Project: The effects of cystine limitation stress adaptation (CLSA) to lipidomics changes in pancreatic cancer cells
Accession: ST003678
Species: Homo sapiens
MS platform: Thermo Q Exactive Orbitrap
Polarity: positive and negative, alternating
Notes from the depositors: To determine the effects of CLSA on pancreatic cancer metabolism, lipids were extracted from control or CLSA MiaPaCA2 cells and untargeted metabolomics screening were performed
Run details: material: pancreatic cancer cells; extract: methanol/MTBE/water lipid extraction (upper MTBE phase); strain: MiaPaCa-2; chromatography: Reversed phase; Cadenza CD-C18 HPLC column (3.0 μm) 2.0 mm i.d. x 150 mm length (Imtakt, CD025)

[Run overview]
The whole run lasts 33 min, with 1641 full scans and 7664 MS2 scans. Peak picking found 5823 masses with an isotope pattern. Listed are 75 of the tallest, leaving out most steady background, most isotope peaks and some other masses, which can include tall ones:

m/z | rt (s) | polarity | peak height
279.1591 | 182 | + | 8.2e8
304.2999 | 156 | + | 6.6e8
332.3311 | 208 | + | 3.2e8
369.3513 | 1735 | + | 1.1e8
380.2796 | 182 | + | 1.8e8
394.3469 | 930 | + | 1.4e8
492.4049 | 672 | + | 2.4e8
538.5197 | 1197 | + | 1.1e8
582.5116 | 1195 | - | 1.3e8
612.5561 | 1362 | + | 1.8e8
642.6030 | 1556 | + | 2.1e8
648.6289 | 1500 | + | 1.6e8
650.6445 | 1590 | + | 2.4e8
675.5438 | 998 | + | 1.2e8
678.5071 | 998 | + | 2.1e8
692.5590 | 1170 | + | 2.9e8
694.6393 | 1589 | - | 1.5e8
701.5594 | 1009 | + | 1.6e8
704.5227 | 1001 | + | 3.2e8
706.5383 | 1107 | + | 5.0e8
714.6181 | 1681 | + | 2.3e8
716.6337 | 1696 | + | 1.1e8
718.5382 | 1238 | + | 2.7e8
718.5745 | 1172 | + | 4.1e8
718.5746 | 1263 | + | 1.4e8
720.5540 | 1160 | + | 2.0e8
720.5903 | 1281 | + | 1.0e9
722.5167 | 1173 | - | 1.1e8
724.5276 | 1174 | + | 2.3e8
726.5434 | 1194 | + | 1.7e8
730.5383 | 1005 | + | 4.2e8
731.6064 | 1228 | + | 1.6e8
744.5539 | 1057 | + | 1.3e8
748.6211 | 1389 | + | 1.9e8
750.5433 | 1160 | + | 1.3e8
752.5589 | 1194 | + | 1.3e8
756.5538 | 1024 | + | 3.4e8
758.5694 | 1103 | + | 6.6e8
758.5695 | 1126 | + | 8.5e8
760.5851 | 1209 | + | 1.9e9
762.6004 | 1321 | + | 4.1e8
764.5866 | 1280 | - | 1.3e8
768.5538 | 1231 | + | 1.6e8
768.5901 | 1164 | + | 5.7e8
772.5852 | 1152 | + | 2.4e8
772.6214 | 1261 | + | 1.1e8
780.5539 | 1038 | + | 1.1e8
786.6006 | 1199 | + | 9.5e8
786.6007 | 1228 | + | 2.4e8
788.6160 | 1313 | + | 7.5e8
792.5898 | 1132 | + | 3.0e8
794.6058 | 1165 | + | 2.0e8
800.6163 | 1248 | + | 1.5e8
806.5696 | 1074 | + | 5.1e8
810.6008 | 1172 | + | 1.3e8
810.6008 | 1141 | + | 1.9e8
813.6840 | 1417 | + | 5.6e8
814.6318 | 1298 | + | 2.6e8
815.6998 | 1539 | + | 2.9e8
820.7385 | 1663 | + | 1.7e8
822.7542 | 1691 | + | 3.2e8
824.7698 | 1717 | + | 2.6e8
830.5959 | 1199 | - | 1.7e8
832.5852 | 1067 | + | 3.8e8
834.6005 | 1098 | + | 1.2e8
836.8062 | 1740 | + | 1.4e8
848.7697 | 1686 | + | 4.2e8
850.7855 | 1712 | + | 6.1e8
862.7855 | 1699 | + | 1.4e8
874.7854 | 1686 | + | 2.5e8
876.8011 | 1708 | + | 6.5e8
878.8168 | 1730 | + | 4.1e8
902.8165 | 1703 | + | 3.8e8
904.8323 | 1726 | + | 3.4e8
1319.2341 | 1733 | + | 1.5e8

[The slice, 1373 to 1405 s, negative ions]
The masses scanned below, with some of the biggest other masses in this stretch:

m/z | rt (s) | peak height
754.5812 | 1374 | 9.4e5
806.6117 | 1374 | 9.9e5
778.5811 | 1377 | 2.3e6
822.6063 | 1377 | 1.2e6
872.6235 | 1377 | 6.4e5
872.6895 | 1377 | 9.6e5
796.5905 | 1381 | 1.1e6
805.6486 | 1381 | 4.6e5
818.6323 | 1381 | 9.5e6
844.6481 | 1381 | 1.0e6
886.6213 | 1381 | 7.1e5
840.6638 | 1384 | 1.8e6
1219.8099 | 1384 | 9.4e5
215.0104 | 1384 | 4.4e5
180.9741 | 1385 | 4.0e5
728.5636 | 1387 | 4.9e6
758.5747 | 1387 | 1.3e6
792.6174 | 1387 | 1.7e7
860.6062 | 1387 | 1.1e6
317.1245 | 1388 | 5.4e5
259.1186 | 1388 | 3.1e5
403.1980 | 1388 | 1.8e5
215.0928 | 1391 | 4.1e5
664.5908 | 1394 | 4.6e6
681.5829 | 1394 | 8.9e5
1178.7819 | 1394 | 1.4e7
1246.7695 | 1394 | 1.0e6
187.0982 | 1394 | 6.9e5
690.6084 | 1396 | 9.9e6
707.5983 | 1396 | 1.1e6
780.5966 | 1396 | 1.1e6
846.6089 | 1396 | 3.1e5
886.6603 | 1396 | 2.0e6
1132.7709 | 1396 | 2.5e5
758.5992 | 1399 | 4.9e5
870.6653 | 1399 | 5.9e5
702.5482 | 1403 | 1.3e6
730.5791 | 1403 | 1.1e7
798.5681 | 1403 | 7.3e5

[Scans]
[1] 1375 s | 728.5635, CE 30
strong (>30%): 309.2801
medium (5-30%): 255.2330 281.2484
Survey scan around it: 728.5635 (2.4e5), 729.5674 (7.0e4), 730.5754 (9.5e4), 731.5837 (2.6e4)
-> Ion C41H79NO7P-, likely [M-H]- of C41H80NO7P; structure open. (p = 0.86). Class: Glycerophospholipids. This scan alone may not settle the call.
Peak assignments: 309.2801 C20H37O2-; 281.2484 C18H33O2-; 255.2330 C16H31O2-

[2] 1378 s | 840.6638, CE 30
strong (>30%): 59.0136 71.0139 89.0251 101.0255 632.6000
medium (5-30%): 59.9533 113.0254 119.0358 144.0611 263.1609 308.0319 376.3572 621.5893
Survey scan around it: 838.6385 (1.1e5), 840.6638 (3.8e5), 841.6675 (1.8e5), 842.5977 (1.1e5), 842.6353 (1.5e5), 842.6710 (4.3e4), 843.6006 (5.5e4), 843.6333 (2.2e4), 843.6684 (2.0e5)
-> Small ions: 89.0251 C3H5O3-, 71.0139 C3H3O2-, 59.0136 C2H3O2-.

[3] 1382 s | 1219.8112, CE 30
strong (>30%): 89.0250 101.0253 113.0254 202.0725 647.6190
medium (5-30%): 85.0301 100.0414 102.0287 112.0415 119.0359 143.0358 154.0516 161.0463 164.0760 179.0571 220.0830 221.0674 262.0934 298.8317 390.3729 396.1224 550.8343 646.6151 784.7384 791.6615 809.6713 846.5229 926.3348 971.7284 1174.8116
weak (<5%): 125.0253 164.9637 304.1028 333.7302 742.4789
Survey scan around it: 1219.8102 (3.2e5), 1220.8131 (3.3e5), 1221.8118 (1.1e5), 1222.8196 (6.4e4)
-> Small ions: 154.0516 C7H8NO3-, 89.0250 C3H5O3-, 85.0301 C4H5O2-.

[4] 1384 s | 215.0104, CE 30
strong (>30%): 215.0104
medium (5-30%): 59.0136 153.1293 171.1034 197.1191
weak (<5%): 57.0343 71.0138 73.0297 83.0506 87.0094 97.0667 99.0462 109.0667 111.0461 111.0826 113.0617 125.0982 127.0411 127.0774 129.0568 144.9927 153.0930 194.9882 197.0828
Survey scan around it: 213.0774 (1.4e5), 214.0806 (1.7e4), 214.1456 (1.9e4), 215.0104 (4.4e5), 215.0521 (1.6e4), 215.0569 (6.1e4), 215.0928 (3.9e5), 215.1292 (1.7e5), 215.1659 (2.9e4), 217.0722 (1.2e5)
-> Small ions: 87.0094 C3H3O3-, 83.0506 C5H7O-, 73.0297 C3H5O2-, 71.0138 C3H3O2-, 59.0136 C2H3O2-, 57.0343 C3H5O-. The spectrum may be mixed.

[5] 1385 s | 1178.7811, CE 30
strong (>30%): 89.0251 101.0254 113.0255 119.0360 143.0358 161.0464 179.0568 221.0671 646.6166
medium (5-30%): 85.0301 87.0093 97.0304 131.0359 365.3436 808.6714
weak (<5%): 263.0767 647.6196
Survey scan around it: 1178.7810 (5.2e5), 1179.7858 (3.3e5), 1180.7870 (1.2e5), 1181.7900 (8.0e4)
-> Ion C61H112NO20-, likely [M+HCOO]- of C60H111NO18; structure open. (p = 0.95). Class: Sphingolipids.
Ranked candidates for C60H111NO18 [M+HCOO]-: CCCCCCCCC=CCCCCCCCCCCCCCC(=O)NC(COC1OC(CO)C(OC2OC(CO)C(OC3OC(CO)C(O)C(O)C3O)C(O)C2O)C(O)C1O)C(O)C=CCCCCCCCCCCCCC: 0.08; iGb3Cer d18:1/24:1, CCCCCCCCC=CCCCCCCCCCCCCCC(=O)NC(COC1OC(CO)C(OC2OC(CO)C(O)C(OC3OC(CO)C(O)C(O)C3O)C2O)C(O)C1O)C(O)C=CCCCCCCCCCCCCC: 0.05; other: 0.87
Peak assignments: 808.6714 C48H90NO8-; 365.3436 C24H45O2-; 263.0767 C10H15O8-; 221.0671 C8H13O7-; 179.0568 C6H11O6-; 161.0464 C6H9O5-; 143.0358 C6H7O4-; 131.0359 C5H7O4-; 119.0360 C4H7O4-; 113.0255 C5H5O3-; 101.0254 C4H5O3-; 97.0304 C5H5O2-; 89.0251 C3H5O3-; 87.0093 C3H3O3-; 85.0301 C4H5O2-

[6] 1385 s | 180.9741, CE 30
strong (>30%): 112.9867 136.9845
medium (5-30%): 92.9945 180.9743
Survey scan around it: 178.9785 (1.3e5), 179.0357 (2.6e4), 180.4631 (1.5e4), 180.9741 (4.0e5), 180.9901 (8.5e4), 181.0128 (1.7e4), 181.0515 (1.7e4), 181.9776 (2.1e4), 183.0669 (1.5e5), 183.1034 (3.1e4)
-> Reads as inorganic or metal-containing ion. (p = 0.80)

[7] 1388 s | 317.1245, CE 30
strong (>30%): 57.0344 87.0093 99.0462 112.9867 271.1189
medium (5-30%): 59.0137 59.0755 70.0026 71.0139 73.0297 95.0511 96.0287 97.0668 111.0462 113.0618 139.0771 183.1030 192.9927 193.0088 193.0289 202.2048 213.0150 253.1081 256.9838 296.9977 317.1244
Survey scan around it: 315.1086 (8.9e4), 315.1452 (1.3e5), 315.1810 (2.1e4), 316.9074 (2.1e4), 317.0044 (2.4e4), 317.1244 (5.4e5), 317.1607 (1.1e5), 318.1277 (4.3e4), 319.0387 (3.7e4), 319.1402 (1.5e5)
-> Best ion formula, uncertain: C14H21O8-. This ion alone may not settle the call. (p = 0.61).
Peak assignments: 317.1244 precursor; 271.1189 C13H19O6- loss of CH2O2; 253.1081 C13H17O5- loss of CH2O2 + H2O; 183.1030 C10H15O3-; 139.0771 C8H11O2-; 113.0618 C6H9O2-; 111.0462 C6H7O2-; 99.0462 C5H7O2-; 97.0668 C6H9O-; 95.0511 C6H7O-; 87.0093 C3H3O3-; 73.0297 C3H5O2-; 71.0139 C3H3O2-; 59.0137 C2H3O2-; 57.0344 C3H5O-

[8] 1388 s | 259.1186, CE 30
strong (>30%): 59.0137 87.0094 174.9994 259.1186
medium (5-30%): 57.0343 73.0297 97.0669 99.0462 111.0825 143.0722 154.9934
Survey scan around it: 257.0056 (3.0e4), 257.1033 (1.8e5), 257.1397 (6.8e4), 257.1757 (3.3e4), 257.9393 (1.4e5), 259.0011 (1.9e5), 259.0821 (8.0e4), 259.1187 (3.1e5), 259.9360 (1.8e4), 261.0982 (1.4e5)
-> Best ion formula, uncertain: C12H19O6-. (p = 0.82).
Peak assignments: 259.1186 precursor; 143.0722 C7H11O3-; 111.0825 C7H11O-; 99.0462 C5H7O2-; 97.0669 C6H9O-; 87.0094 C3H3O3-; 73.0297 C3H5O2-; 59.0137 C2H3O2-; 57.0343 C3H5O-

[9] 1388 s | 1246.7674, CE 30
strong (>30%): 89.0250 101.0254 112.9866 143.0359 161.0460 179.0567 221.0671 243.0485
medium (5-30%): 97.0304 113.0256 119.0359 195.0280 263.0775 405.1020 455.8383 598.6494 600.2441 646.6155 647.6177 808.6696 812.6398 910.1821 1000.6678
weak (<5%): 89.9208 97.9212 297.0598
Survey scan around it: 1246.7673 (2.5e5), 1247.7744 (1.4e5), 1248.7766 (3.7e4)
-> Elutes with scan 5, and together they fit one molecule, C60H111NO18, as [M+HCOO]- there and [M+HCOO+HCOONa]- here. Without that clue: [M+CF3COO]- of C60H111NO18; a weak lead is CCCCCCCCCCC=CCCCCCCCCCCCC(=O)NC(COC1OC(CO)C(OC2OC(CO)C(OC3OC(CO)C(O)C(O)C3O)C(O)C2O)C(O)C1O)C(O)C=CCCCCCCCCCCCCC or something close to it. (p = 0.51). Class: Sphingolipids. This ion alone may not settle the call.
Peak assignments: 297.0598 C11H12F3O6-; 221.0671 C8H13O7-; 195.0280 C7H6F3O3-; 179.0567 C6H11O6-; 161.0460 C6H9O5-; 119.0359 C4H7O4-; 113.0256 C2H6FO4-; 112.9866 C2F3O2-; 101.0254 C4H5O3-; 89.0250 C3H5O3-

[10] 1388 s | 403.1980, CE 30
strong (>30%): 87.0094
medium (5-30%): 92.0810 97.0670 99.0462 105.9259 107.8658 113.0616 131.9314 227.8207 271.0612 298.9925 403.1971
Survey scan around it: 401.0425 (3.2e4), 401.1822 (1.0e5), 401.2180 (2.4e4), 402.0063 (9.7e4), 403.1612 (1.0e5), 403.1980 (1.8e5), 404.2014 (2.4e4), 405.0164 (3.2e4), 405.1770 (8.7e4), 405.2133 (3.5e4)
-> Best ion formula, uncertain: C19H31O9-. This scan alone may not settle the call.

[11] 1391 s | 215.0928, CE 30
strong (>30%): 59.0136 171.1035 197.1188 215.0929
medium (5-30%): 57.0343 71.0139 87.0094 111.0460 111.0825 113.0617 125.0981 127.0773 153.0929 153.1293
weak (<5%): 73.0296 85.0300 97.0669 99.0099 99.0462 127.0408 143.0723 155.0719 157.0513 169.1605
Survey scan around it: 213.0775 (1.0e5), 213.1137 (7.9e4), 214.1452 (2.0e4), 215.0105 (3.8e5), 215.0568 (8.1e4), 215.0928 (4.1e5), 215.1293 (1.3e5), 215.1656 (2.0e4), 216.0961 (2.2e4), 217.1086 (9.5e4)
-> Best ion formula, uncertain: C10H15O5-. (p = 0.84) The spectrum may be mixed.
Peak assignments: 215.0929 precursor; 171.1035 C9H15O3- loss of CO2; 157.0513 C7H9O4- loss of C3H6O; 155.0719 C8H11O3- loss of C2H4O2; 153.0929 C9H13O2- loss of CH2O3; 143.0723 C7H11O3- loss of C3H4O2; 127.0773 C7H11O2- loss of C3H4O3; 127.0408 C6H7O3- loss of C4H8O2; 125.0981 C8H13O- loss of C2H2O4; 113.0617 C6H9O2-; 111.0825 C7H11O-; 111.0460 C6H7O2-; 99.0462 C5H7O2-; 97.0669 C6H9O-; 87.0094 C3H3O3-; 85.0300 C4H5O2-; 73.0296 C3H5O2-; 71.0139 C3H3O2-; 59.0136 C2H3O2-; 57.0343 C3H5O-

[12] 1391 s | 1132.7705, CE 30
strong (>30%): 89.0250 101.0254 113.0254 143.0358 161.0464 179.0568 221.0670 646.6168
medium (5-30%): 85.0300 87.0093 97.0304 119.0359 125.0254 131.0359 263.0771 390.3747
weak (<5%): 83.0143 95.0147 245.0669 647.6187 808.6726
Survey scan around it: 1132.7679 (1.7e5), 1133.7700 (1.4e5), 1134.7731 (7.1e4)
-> Ion C60H110NO18-, likely [M-H]- of C60H111NO18; structure open. (p = 0.87). Class: Sphingolipids.
Ranked candidates for C60H111NO18 [M-H]-: CCCCCCCCC=CCCCCCCCCCCCCCC(=O)NC(COC1OC(CO)C(OC2OC(CO)C(OC3OC(CO)C(O)C(O)C3O)C(O)C2O)C(O)C1O)C(O)C=CCCCCCCCCCCCCC: 0.13; iGb3Cer d18:1/24:1, CCCCCCCCC=CCCCCCCCCCCCCCC(=O)NC(COC1OC(CO)C(OC2OC(CO)C(O)C(OC3OC(CO)C(O)C(O)C3O)C2O)C(O)C1O)C(O)C=CCCCCCCCCCCCCC: 0.04; other: 0.83
Peak assignments: 646.6168 C42H80NO3-; 390.3747 C26H48NO-; 263.0771 C10H15O8-; 245.0669 C10H13O7-; 221.0670 C8H13O7-; 179.0568 C6H11O6-; 161.0464 C6H9O5-; 143.0358 C6H7O4-; 131.0359 C5H7O4-; 125.0254 C6H5O3-; 119.0359 C4H7O4-; 113.0254 C5H5O3-; 101.0254 C4H5O3-; 97.0304 C5H5O2-; 95.0147 C5H3O2-; 89.0250 C3H5O3-; 87.0093 C3H3O3-; 85.0300 C4H5O2-; 83.0143 C4H3O2-

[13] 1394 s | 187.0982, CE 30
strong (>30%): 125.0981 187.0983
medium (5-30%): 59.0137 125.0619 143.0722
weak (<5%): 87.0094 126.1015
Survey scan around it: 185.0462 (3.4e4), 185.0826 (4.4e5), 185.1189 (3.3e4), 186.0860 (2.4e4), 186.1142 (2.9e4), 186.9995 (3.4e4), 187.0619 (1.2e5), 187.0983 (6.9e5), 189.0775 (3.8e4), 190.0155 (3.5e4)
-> Best ion formula, uncertain: C9H15O4-. The call may need more than this one scan. (p = 0.71).
Peak assignments: 187.0983 precursor; 143.0722 C7H11O3- loss of C2H4O; 125.0981 C8H13O- loss of CH2O3; 125.0619 C7H9O2- loss of C2H6O2; 87.0094 C3H3O3-; 59.0137 C2H3O2-

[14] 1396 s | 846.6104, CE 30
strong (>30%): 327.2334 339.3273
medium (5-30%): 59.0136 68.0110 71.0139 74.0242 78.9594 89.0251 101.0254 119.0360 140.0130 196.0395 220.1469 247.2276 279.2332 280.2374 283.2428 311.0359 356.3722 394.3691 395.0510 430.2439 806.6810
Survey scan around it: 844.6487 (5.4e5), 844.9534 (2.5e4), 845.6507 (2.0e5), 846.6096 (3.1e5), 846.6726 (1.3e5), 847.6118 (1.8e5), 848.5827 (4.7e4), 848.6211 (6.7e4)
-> Small ions: 89.0251 C3H5O3-, 74.0242 C2H4NO2-, 71.0139 C3H3O2-, 59.0136 C2H3O2-.

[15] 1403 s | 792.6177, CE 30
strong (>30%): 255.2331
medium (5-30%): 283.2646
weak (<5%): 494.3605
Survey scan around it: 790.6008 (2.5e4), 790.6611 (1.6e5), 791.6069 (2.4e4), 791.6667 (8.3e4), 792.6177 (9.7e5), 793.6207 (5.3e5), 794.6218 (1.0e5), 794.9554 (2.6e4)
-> A weak lead: PC O-34:0, C42H86NO7P, [M+HCOO]-. (p = 0.65).
Peak assignments: 494.3605 C25H53NO6P-; 283.2646 C18H35O2-; 255.2331 C16H31O2-

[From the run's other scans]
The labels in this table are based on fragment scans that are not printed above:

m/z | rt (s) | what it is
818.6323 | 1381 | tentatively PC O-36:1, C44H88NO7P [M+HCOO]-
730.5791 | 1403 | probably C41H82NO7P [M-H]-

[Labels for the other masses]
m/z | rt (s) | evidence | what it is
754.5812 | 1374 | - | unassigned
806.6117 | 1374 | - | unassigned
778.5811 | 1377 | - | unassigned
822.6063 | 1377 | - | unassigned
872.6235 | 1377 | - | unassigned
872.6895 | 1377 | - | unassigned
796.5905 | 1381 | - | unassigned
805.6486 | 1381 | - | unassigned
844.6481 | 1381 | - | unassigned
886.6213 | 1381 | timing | probably [M+HCOO+HCOONa]- of the molecule that gives 818.6323 (tentatively PC O-36:1)
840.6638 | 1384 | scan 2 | unassigned
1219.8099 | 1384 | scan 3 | unassigned
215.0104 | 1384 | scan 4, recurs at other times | unassigned (perhaps background, or a peak's tail)
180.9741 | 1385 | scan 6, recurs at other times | probably an inorganic or metal-containing ion (perhaps background, or a peak's tail)
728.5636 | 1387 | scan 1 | probably C41H80NO7P [M-H]-
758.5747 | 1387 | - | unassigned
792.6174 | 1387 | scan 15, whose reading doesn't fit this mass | unassigned
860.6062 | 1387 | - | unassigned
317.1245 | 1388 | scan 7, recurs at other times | tentatively C14H21O8- (perhaps background, or a peak's tail)
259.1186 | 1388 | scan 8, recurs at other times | tentatively C12H19O6- (perhaps background, or a peak's tail)
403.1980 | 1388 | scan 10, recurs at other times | tentatively C19H31O9- (perhaps background, or a peak's tail)
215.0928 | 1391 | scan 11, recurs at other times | tentatively C10H15O5- (the spectrum may be mixed) (perhaps background, or a peak's tail)
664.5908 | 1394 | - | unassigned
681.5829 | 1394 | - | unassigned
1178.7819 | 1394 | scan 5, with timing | probably [M+HCOO]- of the molecule that gives 1246.7695 (C60H111NO18)
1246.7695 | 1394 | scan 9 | tentatively CCCCCCCCCCC=CCCCCCCCCCCCC(=O)NC(COC1OC(CO)C(OC2OC(CO)C(OC3OC(CO)C(O)C(O)C3O)C(O)C2O)C(O)C1O)C(O)C=CCCCCCCCCCCCCC or an isomer, C60H111NO18 [M+CF3COO]-
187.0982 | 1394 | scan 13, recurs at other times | tentatively C9H15O4- (perhaps background, or a peak's tail)
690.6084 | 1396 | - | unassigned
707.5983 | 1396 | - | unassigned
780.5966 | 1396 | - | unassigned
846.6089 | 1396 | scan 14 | unassigned
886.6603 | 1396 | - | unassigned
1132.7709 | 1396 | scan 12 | probably C60H111NO18 [M-H]-
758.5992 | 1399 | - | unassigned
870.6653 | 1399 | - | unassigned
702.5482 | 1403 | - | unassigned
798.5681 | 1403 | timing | probably [M-H+HCOONa]- of the molecule that gives 730.5791 (C41H82NO7P)

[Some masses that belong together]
- At 1381 s, 2 masses probably come from one molecule, tentatively PC O-36:1 (C44H88NO7P): 818.6323 [M+HCOO]- and 886.6213 [M+HCOO+HCOONa]-.
- At 1394 s, 2 masses probably come from one molecule, tentatively CCCCCCCCCCC=CCCCCCCCCCCCC(=O)NC(COC1OC(CO)C(OC2OC(CO)C(OC3OC(CO)C(O)C(O)C3O)C(O)C2O)C(O)C1O)C(O)C=CCCCCCCCCCCCCC or an isomer (C60H111NO18): 1246.7695 [M+CF3COO]- and 1178.7819 [M+HCOO]-.
- At 1403 s, 2 masses probably come from one molecule, C41H82NO7P: 730.5791 [M-H]- and 798.5681 [M-H+HCOONa]-.